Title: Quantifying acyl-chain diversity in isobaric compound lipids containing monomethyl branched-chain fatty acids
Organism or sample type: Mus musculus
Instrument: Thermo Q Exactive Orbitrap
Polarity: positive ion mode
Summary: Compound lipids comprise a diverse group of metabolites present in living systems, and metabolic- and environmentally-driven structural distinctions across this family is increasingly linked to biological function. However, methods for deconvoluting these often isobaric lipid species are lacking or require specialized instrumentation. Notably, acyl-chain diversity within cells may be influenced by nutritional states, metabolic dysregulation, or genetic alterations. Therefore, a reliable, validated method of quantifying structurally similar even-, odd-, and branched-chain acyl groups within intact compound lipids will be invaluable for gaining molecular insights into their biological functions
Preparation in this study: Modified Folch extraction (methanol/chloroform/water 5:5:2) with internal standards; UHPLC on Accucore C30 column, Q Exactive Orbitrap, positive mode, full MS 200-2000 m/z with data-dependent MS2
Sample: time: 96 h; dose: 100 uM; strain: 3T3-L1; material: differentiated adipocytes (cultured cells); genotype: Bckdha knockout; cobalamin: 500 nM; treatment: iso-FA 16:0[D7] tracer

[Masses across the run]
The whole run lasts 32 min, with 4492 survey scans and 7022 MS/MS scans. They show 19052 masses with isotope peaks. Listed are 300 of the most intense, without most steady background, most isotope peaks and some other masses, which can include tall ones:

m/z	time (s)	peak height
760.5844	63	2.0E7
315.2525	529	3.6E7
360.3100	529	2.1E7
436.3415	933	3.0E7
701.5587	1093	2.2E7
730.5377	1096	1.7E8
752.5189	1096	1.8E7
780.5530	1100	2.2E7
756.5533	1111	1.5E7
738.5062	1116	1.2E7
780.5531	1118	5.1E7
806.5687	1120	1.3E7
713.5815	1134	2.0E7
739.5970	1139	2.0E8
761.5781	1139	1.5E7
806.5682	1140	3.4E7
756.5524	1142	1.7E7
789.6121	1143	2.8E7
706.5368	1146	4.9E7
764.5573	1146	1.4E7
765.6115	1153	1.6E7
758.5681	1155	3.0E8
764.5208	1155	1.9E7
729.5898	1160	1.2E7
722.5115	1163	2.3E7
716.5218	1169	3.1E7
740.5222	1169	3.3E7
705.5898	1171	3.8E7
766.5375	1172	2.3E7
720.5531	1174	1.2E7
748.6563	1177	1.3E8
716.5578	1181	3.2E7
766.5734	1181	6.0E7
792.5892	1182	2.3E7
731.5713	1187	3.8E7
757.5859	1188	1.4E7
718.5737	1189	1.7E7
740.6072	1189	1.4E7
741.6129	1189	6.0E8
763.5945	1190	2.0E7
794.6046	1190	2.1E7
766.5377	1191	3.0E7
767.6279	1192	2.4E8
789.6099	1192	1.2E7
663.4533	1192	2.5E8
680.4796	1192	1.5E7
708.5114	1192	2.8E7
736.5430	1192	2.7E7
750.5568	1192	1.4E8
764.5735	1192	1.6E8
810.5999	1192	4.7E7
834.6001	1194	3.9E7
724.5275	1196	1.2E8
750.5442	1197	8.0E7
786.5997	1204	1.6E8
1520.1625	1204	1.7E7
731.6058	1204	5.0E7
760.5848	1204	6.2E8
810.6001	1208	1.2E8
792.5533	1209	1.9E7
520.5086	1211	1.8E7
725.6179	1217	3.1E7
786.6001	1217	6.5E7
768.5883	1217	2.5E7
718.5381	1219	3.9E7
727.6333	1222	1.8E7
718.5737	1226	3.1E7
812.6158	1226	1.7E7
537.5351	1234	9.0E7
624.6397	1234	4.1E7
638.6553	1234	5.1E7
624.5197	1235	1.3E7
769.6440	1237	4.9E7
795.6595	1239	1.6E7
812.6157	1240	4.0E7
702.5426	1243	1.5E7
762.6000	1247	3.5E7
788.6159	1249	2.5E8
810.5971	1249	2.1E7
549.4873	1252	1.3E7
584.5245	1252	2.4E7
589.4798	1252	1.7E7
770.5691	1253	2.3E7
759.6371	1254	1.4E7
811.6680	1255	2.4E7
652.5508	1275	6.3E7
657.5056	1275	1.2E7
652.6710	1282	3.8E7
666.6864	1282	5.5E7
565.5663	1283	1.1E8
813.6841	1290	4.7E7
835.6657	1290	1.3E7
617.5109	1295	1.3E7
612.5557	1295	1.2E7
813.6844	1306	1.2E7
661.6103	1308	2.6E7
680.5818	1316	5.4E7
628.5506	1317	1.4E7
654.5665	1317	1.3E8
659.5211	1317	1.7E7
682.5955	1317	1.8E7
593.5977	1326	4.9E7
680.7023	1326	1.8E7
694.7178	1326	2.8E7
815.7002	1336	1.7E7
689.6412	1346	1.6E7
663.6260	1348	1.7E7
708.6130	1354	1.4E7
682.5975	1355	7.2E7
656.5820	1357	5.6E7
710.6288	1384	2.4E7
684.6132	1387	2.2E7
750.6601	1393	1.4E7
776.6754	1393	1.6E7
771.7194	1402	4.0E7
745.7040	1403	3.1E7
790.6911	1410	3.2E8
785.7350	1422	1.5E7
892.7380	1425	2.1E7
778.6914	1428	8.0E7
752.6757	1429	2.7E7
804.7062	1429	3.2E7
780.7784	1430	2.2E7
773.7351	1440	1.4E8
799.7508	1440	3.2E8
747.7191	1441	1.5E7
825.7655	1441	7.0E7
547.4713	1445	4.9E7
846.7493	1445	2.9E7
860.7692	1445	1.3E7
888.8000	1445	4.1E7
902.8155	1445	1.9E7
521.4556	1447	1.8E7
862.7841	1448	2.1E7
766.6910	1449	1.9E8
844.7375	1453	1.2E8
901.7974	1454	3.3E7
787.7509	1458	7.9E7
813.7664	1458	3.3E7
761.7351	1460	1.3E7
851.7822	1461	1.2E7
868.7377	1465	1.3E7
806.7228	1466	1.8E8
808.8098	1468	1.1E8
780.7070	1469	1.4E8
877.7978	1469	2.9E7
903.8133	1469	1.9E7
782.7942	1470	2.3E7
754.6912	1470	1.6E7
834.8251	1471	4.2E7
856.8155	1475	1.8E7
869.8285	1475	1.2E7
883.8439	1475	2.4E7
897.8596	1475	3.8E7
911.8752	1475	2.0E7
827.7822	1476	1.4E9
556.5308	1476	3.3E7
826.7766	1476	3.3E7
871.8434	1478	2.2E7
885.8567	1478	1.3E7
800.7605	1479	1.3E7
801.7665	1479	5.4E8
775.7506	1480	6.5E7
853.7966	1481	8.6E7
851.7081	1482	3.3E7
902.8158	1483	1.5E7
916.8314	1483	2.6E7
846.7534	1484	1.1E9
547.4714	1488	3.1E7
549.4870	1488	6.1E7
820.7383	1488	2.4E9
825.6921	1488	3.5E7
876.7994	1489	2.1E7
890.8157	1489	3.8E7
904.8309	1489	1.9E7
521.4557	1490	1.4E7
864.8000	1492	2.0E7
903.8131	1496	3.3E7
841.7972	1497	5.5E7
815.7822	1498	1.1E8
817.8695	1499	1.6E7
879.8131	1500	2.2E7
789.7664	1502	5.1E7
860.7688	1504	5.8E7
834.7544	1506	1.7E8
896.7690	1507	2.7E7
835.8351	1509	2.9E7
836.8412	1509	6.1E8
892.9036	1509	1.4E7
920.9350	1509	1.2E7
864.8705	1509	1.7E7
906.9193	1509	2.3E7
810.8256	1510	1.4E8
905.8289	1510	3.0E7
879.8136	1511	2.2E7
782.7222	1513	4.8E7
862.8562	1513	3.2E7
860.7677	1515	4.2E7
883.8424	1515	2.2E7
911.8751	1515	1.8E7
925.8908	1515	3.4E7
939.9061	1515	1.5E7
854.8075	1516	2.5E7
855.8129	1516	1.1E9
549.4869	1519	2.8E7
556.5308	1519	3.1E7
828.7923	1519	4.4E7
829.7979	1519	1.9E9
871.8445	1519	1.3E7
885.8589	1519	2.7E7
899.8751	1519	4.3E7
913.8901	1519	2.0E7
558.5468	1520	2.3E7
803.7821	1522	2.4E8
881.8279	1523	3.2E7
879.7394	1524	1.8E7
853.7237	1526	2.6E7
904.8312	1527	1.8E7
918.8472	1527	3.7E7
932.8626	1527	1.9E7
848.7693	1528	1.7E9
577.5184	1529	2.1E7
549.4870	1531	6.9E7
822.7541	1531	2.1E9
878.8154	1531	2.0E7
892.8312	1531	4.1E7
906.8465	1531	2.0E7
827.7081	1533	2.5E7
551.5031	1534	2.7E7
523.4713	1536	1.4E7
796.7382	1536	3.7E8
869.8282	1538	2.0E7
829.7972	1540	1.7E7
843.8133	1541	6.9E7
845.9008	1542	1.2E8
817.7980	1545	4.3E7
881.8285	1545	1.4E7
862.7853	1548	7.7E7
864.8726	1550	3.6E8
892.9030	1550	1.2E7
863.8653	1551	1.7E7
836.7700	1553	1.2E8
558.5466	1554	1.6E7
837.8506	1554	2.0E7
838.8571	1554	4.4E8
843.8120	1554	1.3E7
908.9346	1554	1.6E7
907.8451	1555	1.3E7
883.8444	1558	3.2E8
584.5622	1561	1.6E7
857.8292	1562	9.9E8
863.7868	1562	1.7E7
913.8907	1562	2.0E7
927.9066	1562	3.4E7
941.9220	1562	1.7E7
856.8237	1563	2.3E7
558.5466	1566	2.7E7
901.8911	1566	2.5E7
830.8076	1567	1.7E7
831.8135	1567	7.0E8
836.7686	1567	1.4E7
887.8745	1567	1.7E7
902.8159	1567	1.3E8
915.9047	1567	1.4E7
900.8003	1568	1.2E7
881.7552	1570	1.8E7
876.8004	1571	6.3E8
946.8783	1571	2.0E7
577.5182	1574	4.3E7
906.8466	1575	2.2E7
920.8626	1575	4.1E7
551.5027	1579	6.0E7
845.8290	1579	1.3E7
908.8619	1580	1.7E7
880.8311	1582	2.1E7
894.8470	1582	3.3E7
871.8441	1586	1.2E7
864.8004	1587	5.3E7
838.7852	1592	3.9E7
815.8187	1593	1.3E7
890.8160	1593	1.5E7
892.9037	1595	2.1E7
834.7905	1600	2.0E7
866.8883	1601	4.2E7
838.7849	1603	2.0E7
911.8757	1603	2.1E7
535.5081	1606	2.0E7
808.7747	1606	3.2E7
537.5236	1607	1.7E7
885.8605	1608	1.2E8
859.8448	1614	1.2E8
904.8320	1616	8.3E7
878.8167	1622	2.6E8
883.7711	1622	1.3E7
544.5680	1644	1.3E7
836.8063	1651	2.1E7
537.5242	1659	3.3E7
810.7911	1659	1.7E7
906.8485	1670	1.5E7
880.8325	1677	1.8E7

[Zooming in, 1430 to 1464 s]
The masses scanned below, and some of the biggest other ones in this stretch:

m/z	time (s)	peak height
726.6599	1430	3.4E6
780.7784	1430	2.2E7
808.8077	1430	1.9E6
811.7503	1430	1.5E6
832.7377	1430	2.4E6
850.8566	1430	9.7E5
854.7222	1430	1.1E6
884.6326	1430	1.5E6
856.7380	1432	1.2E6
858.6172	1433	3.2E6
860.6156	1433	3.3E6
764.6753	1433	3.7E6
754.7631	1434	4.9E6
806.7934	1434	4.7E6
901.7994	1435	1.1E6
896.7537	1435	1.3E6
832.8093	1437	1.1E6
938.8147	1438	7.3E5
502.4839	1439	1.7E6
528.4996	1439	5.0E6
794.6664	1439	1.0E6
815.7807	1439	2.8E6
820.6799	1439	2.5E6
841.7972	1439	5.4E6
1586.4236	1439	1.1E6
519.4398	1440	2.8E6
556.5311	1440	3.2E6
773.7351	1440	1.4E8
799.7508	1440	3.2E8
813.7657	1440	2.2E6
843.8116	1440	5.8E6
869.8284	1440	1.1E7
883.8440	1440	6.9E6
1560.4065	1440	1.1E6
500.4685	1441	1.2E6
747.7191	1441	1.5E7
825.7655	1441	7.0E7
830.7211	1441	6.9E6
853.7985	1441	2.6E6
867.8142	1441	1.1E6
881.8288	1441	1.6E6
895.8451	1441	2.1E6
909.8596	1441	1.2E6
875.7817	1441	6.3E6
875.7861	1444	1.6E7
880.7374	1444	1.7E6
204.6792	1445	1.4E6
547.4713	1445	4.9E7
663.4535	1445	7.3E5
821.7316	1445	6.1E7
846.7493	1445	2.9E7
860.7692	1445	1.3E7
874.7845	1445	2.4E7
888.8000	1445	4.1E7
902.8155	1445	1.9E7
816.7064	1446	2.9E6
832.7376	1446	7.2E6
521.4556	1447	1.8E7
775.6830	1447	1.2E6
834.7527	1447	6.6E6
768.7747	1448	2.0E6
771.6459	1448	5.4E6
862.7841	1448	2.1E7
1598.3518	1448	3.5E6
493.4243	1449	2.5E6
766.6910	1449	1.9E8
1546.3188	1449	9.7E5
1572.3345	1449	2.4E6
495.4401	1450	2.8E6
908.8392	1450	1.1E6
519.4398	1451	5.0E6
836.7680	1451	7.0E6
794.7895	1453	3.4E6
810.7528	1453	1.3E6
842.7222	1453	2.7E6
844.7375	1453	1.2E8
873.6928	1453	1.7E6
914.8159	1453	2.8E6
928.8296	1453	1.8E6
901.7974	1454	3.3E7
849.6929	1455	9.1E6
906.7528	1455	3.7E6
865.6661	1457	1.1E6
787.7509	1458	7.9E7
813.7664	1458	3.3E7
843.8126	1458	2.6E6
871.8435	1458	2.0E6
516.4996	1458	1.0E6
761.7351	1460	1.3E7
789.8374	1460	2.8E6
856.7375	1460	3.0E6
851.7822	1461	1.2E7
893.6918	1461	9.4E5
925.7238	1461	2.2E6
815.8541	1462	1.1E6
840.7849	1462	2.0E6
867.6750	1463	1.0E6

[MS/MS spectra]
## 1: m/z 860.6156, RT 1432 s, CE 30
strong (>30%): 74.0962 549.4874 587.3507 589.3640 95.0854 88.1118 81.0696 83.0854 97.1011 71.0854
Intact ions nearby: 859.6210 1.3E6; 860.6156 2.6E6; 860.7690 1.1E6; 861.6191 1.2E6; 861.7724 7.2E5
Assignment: By mass alone: 97.1011 C7H13+, 95.0854 C7H11+, 88.1118 C5H14N+, 83.0854 C6H11+, 81.0696 C6H9+, 74.0962 C4H12N+, 71.0854 C5H11+.

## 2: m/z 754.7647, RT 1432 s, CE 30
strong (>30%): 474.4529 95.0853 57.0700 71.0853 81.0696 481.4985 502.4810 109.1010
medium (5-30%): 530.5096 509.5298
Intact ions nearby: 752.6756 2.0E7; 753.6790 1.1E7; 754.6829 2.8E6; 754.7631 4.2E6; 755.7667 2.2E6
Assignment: By mass alone: 109.1010 C8H13+, 95.0853 C7H11+, 81.0696 C6H9+, 71.0853 C5H11+, 57.0700 C4H9+.

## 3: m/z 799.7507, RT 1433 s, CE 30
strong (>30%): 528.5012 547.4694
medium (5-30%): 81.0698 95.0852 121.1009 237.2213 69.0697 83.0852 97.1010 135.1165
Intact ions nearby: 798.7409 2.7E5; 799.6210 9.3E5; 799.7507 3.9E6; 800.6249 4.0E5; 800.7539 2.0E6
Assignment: By mass alone: 135.1165 C10H15+, 121.1009 C9H13+, 97.1010 C7H13+, 95.0852 C7H11+, 83.0852 C6H11+, 81.0698 C6H9+, 69.0697 C5H9+.

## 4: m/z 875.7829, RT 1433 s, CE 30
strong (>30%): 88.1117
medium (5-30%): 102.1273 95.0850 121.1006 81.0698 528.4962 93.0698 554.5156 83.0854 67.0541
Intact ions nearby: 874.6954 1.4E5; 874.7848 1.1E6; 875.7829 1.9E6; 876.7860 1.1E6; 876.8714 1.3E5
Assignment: Ion formula probably C54H103N2O6+. This ion alone may not settle the call. Estimated probability 0.60.
Peaks: 67.0541 = C5H7+; 81.0698 = C6H9+; 83.0854 = C6H11+; 88.1117 = C5H14N+; 93.0698 = C7H9+; 95.0850 = C7H11+; 102.1273 = C6H16N+; 121.1006 = C9H13+; 528.4962 = C32H66NO4+; 554.5156 = C37H66N2O+•

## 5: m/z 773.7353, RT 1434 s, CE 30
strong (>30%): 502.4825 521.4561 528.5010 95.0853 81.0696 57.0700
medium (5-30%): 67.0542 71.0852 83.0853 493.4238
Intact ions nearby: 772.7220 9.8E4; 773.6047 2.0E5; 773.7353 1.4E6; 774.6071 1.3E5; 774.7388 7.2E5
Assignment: By mass alone: 95.0853 C7H11+, 83.0853 C6H11+, 81.0696 C6H9+, 71.0852 C5H11+, 67.0542 C5H7+, 57.0700 C4H9+.

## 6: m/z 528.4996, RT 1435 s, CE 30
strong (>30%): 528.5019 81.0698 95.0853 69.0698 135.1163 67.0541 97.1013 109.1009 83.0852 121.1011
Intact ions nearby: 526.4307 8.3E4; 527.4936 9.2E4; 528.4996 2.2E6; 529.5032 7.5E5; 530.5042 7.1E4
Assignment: Ranked ion formulas (unconfirmed): C32H66NO4+ 0.50. If C32H66NO4+: assigned ions: 135.1163 C10H15+, 121.1011 C9H13+, 109.1009 C8H13+, 97.1013 C7H13+, 95.0853 C7H11+, 83.0852 C6H11+, 81.0698 C6H9+, 69.0698 C5H9+, 67.0541 C5H7+.

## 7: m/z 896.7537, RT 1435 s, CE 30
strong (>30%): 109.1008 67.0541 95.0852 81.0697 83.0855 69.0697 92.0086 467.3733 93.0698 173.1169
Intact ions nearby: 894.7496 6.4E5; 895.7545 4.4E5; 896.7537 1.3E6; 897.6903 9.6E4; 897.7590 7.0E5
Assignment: By mass alone: 173.1169 C9H17O3+, 109.1008 C8H13+, 95.0852 C7H11+, 93.0698 C7H9+, 83.0855 C6H11+, 81.0697 C6H9+, 69.0697 C5H9+, 67.0541 C5H7+.

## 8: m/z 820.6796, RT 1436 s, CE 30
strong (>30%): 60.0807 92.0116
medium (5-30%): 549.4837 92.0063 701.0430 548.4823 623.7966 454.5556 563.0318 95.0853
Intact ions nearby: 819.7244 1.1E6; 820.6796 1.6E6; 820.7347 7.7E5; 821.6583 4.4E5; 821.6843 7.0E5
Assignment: By mass alone: 95.0853 C7H11+, 60.0807 C3H10N+.

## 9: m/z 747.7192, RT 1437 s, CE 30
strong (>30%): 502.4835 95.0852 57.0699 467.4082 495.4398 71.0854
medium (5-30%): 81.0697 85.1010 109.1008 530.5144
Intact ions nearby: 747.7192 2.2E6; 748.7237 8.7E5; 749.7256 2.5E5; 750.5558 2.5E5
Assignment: By mass alone: 109.1008 C8H13+, 95.0852 C7H11+, 85.1010 C6H13+, 81.0697 C6H9+, 71.0854 C5H11+, 57.0699 C4H9+.

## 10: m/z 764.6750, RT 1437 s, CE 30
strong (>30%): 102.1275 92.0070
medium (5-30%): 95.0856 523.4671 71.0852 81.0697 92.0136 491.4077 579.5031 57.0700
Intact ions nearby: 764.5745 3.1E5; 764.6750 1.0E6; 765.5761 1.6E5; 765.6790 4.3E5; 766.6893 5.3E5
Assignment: Ion formula probably C47H90NO6+. Estimated probability 0.55.
Peaks: 57.0700 = C4H9+; 71.0852 = C5H11+; 81.0697 = C6H9+; 95.0856 = C7H11+; 491.4077 = C31H55O4+

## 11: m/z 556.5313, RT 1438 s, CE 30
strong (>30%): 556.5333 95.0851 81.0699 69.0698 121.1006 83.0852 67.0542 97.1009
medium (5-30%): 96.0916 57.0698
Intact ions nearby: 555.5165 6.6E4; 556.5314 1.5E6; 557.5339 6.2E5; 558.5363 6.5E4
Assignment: Ranked ion formulas (unconfirmed): C34H70NO4+ 0.41. By mass alone: 121.1006 C9H13+, 97.1009 C7H13+, 95.0851 C7H11+, 83.0852 C6H11+, 81.0699 C6H9+, 69.0698 C5H9+, 67.0542 C5H7+, 57.0698 C4H9+.

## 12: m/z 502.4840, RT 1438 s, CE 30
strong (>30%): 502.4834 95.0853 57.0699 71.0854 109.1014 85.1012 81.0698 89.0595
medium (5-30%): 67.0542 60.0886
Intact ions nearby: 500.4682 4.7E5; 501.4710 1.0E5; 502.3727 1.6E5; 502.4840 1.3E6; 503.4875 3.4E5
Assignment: Ranked ion formulas (unconfirmed): C30H64NO4+ 0.38. By mass alone: 109.1014 C8H13+, 95.0853 C7H11+, 89.0595 C4H9O2+, 85.1012 C6H13+, 81.0698 C6H9+, 71.0854 C5H11+, 67.0542 C5H7+, 57.0699 C4H9+.

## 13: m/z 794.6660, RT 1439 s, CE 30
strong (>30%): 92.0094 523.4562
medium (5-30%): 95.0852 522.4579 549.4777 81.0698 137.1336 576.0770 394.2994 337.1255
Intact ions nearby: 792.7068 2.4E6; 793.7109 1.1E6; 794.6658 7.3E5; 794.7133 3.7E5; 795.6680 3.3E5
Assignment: By mass alone: 95.0852 C7H11+, 81.0698 C6H9+.

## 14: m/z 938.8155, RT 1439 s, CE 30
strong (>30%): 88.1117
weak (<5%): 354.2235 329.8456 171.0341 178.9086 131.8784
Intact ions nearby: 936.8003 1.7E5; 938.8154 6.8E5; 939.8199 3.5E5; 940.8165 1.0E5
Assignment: Ion formula probably C60H108NO6+. Estimated probability 0.72.

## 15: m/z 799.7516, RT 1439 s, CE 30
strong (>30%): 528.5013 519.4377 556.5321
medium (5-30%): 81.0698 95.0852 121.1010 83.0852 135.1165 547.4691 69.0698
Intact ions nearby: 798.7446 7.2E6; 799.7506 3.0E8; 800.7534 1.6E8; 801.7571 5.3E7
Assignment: By mass alone: 135.1165 C10H15+, 121.1010 C9H13+, 95.0852 C7H11+, 83.0852 C6H11+, 81.0698 C6H9+, 69.0698 C5H9+.

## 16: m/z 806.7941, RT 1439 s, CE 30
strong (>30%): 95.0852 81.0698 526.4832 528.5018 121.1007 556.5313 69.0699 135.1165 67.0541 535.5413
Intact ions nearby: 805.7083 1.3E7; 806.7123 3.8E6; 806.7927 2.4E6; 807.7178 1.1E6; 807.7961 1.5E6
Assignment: By mass alone: 135.1165 C10H15+, 121.1007 C9H13+, 95.0852 C7H11+, 81.0698 C6H9+, 69.0699 C5H9+, 67.0541 C5H7+. The spectrum may be mixed.

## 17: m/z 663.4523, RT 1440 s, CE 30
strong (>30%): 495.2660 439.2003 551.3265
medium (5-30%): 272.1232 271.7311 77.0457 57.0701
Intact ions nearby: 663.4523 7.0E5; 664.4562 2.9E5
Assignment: Likely Tris(2,4-di-tert-butylphenyl)phosphate, CC(C)(C)c1ccc(OP(=O)(Oc2ccc(C(C)(C)C)cc2C(C)(C)C)Oc2ccc(C(C)(C)C)cc2C(C)(C)C)c(C(C)(C)C)c1 or a close isomer (C42H63O4P, [M+H]+). Estimated probability 0.82.
Peaks: 57.0701 = C4H9+; 495.2660 = C30H40O4P+; 551.3265 = C34H48O4P+
Ranked candidates for C42H63O4P [M+H]+: Tris(2,4-di-tert-butylphenyl)phosphate, CC(C)(C)c1ccc(OP(=O)(Oc2ccc(C(C)(C)C)cc2C(C)(C)C)Oc2ccc(C(C)(C)C)cc2C(C)(C)C)c(C(C)(C)C)c1: 36%; tris(3,5-ditert-butylphenyl) phosphate, CC(C)(C)c1cc(OP(=O)(Oc2cc(C(C)(C)C)cc(C(C)(C)C)c2)Oc2cc(C(C)(C)C)cc(C(C)(C)C)c2)cc(C(C)(C)C)c1: 4%; other: 60%

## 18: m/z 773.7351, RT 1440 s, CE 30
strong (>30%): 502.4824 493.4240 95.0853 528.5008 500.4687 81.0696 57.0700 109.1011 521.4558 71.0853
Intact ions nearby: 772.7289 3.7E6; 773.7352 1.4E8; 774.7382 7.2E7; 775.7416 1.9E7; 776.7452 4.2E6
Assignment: By mass alone: 109.1011 C8H13+, 95.0853 C7H11+, 81.0696 C6H9+, 71.0853 C5H11+, 57.0700 C4H9+.

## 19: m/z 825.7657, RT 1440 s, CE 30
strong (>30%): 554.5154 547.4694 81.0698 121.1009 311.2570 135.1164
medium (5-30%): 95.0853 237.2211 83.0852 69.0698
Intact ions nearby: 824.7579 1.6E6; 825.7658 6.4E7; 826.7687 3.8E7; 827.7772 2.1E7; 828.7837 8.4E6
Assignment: By mass alone: 135.1164 C10H15+, 121.1009 C9H13+, 95.0853 C7H11+, 83.0852 C6H11+, 81.0698 C6H9+, 69.0698 C5H9+.

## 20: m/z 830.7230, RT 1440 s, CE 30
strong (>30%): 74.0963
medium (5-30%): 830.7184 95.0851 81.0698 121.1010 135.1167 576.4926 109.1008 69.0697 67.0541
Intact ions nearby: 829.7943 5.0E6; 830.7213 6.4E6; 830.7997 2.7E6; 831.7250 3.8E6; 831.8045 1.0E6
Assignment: Ion formula C52H96NO6+; adduct and structure open. Estimated probability 0.94. Likely class: Glycerolipids.
Peaks: 67.0541 = C5H7+; 69.0697 = C5H9+; 81.0698 = C6H9+; 95.0851 = C7H11+; 109.1008 = C8H13+; 121.1010 = C9H13+; 135.1167 = C10H15+; 830.7184 = precursor

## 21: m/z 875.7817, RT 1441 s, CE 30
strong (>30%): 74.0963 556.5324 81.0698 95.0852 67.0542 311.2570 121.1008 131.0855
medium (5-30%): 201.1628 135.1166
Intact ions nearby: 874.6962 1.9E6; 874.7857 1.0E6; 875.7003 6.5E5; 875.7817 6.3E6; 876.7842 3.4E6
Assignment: Ion formula probably C54H103N2O6+. This ion alone may not settle the call. Estimated probability 0.65.
Peaks: 67.0542 = C5H7+; 74.0963 = C4H12N+; 81.0698 = C6H9+; 95.0852 = C7H11+; 121.1008 = C9H13+; 131.0855 = C10H11+; 135.1166 = C10H15+; 201.1628 = C15H21+; 311.2570 = C19H35O3+; 556.5324 = C37H68N2O+•

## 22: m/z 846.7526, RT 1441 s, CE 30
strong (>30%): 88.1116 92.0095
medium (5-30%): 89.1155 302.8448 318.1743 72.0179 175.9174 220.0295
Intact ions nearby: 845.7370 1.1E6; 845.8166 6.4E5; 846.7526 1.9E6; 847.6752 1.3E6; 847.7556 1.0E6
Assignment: Ion formula C53H100NO6+; adduct and structure open. A better scan would help confirm this. Estimated probability 0.92.

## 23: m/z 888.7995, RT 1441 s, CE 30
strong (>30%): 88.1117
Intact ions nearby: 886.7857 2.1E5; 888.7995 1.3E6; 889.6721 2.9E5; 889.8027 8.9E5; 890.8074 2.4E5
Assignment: Ion formula probably C56H106NO6+. Estimated probability 0.83. Likely class: Glycerolipids.

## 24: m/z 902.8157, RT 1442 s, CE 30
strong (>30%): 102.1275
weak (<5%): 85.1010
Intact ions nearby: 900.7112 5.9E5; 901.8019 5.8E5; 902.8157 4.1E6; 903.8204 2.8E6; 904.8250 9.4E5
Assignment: Ion formula C57H108NO6+; adduct and structure open. Estimated probability 0.98. Likely class: Glycerolipids.
Peaks: 85.1010 = C6H13+

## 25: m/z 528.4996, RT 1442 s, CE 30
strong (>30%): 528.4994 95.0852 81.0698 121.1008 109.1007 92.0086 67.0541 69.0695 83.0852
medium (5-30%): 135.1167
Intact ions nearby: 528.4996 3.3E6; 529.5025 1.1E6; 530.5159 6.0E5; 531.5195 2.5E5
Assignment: Ranked ion formulas (unconfirmed): C32H66NO4+ 0.48. By mass alone: 135.1167 C10H15+, 121.1008 C9H13+, 109.1007 C8H13+, 95.0852 C7H11+, 83.0852 C6H11+, 81.0698 C6H9+, 69.0695 C5H9+, 67.0541 C5H7+.

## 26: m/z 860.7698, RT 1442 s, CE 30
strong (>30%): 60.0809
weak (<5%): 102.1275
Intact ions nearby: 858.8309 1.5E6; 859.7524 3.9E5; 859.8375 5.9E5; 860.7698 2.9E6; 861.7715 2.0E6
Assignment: Ion formula probably C54H102NO6+. Estimated probability 0.83.

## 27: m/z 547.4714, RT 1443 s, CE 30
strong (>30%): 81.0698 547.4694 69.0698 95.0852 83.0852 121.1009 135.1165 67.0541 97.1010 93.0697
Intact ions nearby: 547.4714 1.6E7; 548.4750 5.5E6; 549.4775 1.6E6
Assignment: Ion formula C35H63O4+; adduct and structure open. Estimated probability 0.99. Likely class: Glycerolipids.
Peaks: 67.0541 = C5H7+; 69.0698 = C5H9+; 81.0698 = C6H9+; 83.0852 = C6H11+; 93.0697 = C7H9+; 95.0852 = C7H11+; 97.1010 = C7H13+; 121.1009 = C9H13+; 135.1165 = C10H15+; 547.4694 = precursor

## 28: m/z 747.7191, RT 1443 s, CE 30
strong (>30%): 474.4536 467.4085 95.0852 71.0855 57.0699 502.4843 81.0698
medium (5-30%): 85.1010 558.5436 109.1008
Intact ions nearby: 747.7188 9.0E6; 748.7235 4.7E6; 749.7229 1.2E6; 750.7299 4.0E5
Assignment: By mass alone: 109.1008 C8H13+, 95.0852 C7H11+, 85.1010 C6H13+, 81.0698 C6H9+, 71.0855 C5H11+, 57.0699 C4H9+.

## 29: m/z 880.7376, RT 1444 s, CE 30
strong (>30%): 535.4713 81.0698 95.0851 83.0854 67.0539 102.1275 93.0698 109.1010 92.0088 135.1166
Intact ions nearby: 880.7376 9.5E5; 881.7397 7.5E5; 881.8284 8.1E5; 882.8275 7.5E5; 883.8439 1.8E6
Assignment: Ion formula C56H98NO6+; adduct and structure open. Estimated probability 1.00. Likely class: Glycerolipids.
Peaks: 67.0539 = C5H7+; 81.0698 = C6H9+; 83.0854 = C6H11+; 93.0698 = C7H9+; 95.0851 = C7H11+; 109.1010 = C8H13+; 135.1166 = C10H15+; 535.4713 = C34H63O4+

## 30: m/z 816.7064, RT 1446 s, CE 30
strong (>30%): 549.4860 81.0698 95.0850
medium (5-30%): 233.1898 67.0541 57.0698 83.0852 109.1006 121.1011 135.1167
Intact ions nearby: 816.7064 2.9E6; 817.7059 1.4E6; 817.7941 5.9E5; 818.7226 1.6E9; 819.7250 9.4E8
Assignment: Likely formula C51H90O6 ([M+NH4]+, ion C51H94NO6+). Estimated probability 0.97. Likely class: Glycerolipids.
Peaks: 57.0698 = C4H9+; 67.0541 = C5H7+; 81.0698 = C6H9+; 83.0852 = C6H11+; 95.0850 = C7H11+; 109.1006 = C8H13+; 121.1011 = C9H13+; 135.1167 = C10H15+; 233.1898 = C16H25O+; 549.4860 = C35H65O4+

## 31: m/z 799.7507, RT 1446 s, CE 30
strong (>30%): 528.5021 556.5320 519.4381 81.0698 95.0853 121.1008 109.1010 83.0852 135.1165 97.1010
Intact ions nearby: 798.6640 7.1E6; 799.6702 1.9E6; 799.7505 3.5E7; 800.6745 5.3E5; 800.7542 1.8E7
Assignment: By mass alone: 135.1165 C10H15+, 121.1008 C9H13+, 109.1010 C8H13+, 97.1010 C7H13+, 95.0853 C7H11+, 83.0852 C6H11+, 81.0698 C6H9+.

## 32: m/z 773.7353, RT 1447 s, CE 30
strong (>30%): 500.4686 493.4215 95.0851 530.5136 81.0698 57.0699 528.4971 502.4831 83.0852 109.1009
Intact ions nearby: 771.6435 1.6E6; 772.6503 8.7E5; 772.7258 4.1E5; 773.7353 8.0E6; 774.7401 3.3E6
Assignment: By mass alone: 109.1009 C8H13+, 95.0851 C7H11+, 83.0852 C6H11+, 81.0698 C6H9+, 57.0699 C4H9+.

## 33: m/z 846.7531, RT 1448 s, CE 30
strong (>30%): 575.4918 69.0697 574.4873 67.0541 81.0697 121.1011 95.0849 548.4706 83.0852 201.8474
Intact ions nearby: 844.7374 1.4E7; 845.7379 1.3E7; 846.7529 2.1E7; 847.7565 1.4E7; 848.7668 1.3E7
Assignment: Ion formula probably C53H100NO6+. Estimated probability 0.87.
Peaks: 67.0541 = C5H7+; 69.0697 = C5H9+; 81.0697 = C6H9+; 83.0852 = C6H11+; 95.0849 = C7H11+; 121.1011 = C9H13+

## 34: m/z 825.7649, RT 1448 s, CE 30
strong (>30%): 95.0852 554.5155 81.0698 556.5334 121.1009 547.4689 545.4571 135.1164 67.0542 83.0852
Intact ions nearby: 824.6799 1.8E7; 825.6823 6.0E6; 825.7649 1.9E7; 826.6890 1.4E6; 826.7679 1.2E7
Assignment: By mass alone: 135.1164 C10H15+, 121.1009 C9H13+, 95.0852 C7H11+, 83.0852 C6H11+, 81.0698 C6H9+, 67.0542 C5H7+.

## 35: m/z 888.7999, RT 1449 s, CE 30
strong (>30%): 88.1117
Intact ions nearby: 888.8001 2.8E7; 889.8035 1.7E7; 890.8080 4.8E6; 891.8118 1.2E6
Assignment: Ion formula probably C56H106NO6+. A better scan would help confirm this. Estimated probability 0.85.

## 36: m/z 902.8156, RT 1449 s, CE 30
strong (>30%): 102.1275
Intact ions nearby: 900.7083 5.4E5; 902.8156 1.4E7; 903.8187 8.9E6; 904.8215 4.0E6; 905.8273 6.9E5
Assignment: Ion formula C57H108NO6+; adduct and structure open. Estimated probability 0.98.

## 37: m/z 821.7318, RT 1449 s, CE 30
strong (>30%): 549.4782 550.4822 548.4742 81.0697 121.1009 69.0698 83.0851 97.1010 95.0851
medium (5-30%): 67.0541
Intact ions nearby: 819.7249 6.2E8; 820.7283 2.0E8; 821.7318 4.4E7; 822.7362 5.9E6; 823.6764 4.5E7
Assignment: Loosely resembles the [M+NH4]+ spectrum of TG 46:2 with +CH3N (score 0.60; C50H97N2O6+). By mass alone: 121.1009 C9H13+, 97.1010 C7H13+, 95.0851 C7H11+, 83.0851 C6H11+, 81.0697 C6H9+, 69.0698 C5H9+, 67.0541 C5H7+.

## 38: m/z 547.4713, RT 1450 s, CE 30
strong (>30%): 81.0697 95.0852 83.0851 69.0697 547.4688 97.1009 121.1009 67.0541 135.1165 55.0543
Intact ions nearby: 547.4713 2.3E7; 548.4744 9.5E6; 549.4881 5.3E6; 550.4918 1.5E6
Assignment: Ion formula C35H63O4+; adduct and structure open. Estimated probability 0.99.
Peaks: 55.0543 = C4H7+; 67.0541 = C5H7+; 69.0697 = C5H9+; 81.0697 = C6H9+; 83.0851 = C6H11+; 95.0852 = C7H11+; 97.1009 = C7H13+; 121.1009 = C9H13+; 135.1165 = C10H15+; 547.4688 = precursor

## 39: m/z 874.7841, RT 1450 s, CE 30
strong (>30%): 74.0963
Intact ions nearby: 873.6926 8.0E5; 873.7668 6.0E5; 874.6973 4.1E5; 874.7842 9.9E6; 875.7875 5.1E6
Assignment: Ion formula probably C55H104NO6+. A better scan would help confirm this. Estimated probability 0.81.

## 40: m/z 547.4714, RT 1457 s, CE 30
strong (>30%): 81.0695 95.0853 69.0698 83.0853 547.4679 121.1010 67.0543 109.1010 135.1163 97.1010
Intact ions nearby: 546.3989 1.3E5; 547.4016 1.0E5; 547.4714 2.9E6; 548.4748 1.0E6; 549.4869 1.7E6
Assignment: Ion formula C35H63O4+; adduct and structure open. Estimated probability 0.99. Likely class: Glycerolipids.
Peaks: 67.0543 = C5H7+; 69.0698 = C5H9+; 81.0695 = C6H9+; 83.0853 = C6H11+; 95.0853 = C7H11+; 97.1010 = C7H13+; 109.1010 = C8H13+; 121.1010 = C9H13+; 135.1163 = C10H15+; 547.4679 = precursor

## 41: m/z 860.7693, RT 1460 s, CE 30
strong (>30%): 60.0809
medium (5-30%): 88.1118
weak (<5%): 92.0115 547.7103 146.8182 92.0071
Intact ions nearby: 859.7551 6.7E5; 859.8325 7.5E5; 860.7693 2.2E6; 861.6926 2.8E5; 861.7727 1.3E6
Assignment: Ion formula probably C54H102NO6+. Estimated probability 0.69.

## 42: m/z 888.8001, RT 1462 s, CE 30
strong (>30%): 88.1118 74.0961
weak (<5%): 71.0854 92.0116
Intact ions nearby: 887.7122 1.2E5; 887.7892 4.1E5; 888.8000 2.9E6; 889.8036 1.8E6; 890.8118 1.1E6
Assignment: Ion formula probably C56H106NO6+. Estimated probability 0.78.

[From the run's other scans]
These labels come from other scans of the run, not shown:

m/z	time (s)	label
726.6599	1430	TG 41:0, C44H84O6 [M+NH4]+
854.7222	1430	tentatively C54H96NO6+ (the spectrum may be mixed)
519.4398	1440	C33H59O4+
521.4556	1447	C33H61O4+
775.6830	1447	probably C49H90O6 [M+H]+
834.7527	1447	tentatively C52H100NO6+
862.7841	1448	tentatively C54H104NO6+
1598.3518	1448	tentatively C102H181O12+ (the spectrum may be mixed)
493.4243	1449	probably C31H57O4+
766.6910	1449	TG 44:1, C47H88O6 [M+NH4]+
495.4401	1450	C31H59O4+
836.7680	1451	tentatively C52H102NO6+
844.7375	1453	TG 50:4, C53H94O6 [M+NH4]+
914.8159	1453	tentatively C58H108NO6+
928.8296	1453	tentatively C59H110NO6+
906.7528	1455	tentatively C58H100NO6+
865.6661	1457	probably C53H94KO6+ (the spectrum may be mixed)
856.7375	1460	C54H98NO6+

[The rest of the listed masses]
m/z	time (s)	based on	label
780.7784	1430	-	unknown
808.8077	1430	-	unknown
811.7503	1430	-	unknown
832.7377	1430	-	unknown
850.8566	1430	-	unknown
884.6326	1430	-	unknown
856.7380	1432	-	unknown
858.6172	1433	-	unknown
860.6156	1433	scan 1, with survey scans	probably an isotope peak of 858.6172
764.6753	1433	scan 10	tentatively C47H90NO6+
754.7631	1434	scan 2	unknown
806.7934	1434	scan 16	unknown
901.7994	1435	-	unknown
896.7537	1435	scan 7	unknown
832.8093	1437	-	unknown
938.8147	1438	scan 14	tentatively C60H108NO6+
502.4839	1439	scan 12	unknown
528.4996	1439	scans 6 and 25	unknown
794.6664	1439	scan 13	unknown
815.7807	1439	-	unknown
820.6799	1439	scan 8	unknown
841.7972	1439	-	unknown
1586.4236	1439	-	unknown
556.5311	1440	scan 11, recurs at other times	unknown (perhaps background, or a peak's tail)
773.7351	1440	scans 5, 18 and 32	unknown
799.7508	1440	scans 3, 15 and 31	unknown
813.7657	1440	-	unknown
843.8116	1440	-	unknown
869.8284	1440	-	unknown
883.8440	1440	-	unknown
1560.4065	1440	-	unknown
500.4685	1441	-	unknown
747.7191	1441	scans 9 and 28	unknown
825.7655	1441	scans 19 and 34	unknown
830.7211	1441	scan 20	C52H96NO6+
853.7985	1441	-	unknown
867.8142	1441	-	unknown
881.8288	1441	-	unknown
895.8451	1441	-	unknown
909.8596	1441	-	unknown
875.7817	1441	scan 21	tentatively C54H103N2O6+
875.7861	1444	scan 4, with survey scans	probably an isotope peak of 874.7845, and not the ion that its scan alone suggests
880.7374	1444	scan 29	C56H98NO6+
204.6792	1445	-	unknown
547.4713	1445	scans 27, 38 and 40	C35H63O4+
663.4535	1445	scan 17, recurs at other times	likely Tris(2,4-di-tert-butylphenyl)phosphate or an isomer, C42H63O4P [M+H]+, usually a lab contaminant (perhaps background, or a peak's tail)
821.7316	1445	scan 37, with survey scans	probably an isotope peak of 818.7224
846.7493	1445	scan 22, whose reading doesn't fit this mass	unknown
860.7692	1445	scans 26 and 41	tentatively C54H102NO6+
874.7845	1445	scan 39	tentatively C55H104NO6+
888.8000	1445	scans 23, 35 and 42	tentatively C56H106NO6+
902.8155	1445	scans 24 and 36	C57H108NO6+
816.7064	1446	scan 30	probably C51H90O6 [M+NH4]+
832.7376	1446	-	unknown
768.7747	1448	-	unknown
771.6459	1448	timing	probably [M+Na]+ of the molecule that gives 766.6910 (TG 44:1)
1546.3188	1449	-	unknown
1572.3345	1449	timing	probably [2M+Na]+ of the molecule that gives 775.6830 (C49H90O6)
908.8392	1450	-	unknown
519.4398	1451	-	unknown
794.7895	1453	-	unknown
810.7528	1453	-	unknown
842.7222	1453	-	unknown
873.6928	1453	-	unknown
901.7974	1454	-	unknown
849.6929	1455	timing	probably [M+Na]+ of the molecule that gives 844.7375 (TG 50:4)
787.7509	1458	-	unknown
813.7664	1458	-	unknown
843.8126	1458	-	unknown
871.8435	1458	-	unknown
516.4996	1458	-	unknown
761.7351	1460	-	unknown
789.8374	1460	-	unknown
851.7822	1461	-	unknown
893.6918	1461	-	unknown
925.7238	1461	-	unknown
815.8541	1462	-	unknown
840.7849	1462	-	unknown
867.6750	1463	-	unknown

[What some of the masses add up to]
- At 1447 s, 2 masses probably come from one molecule, C49H90O6: 775.6830 [M+H]+ and 1572.3345 [2M+Na]+.
- At 1449 s, 2 masses probably come from one molecule, TG 44:1 (C47H88O6): 766.6910 [M+NH4]+ and 771.6459 [M+Na]+.
- At 1453 s, 2 masses probably come from one molecule, TG 50:4 (C53H94O6): 844.7375 [M+NH4]+ and 849.6929 [M+Na]+.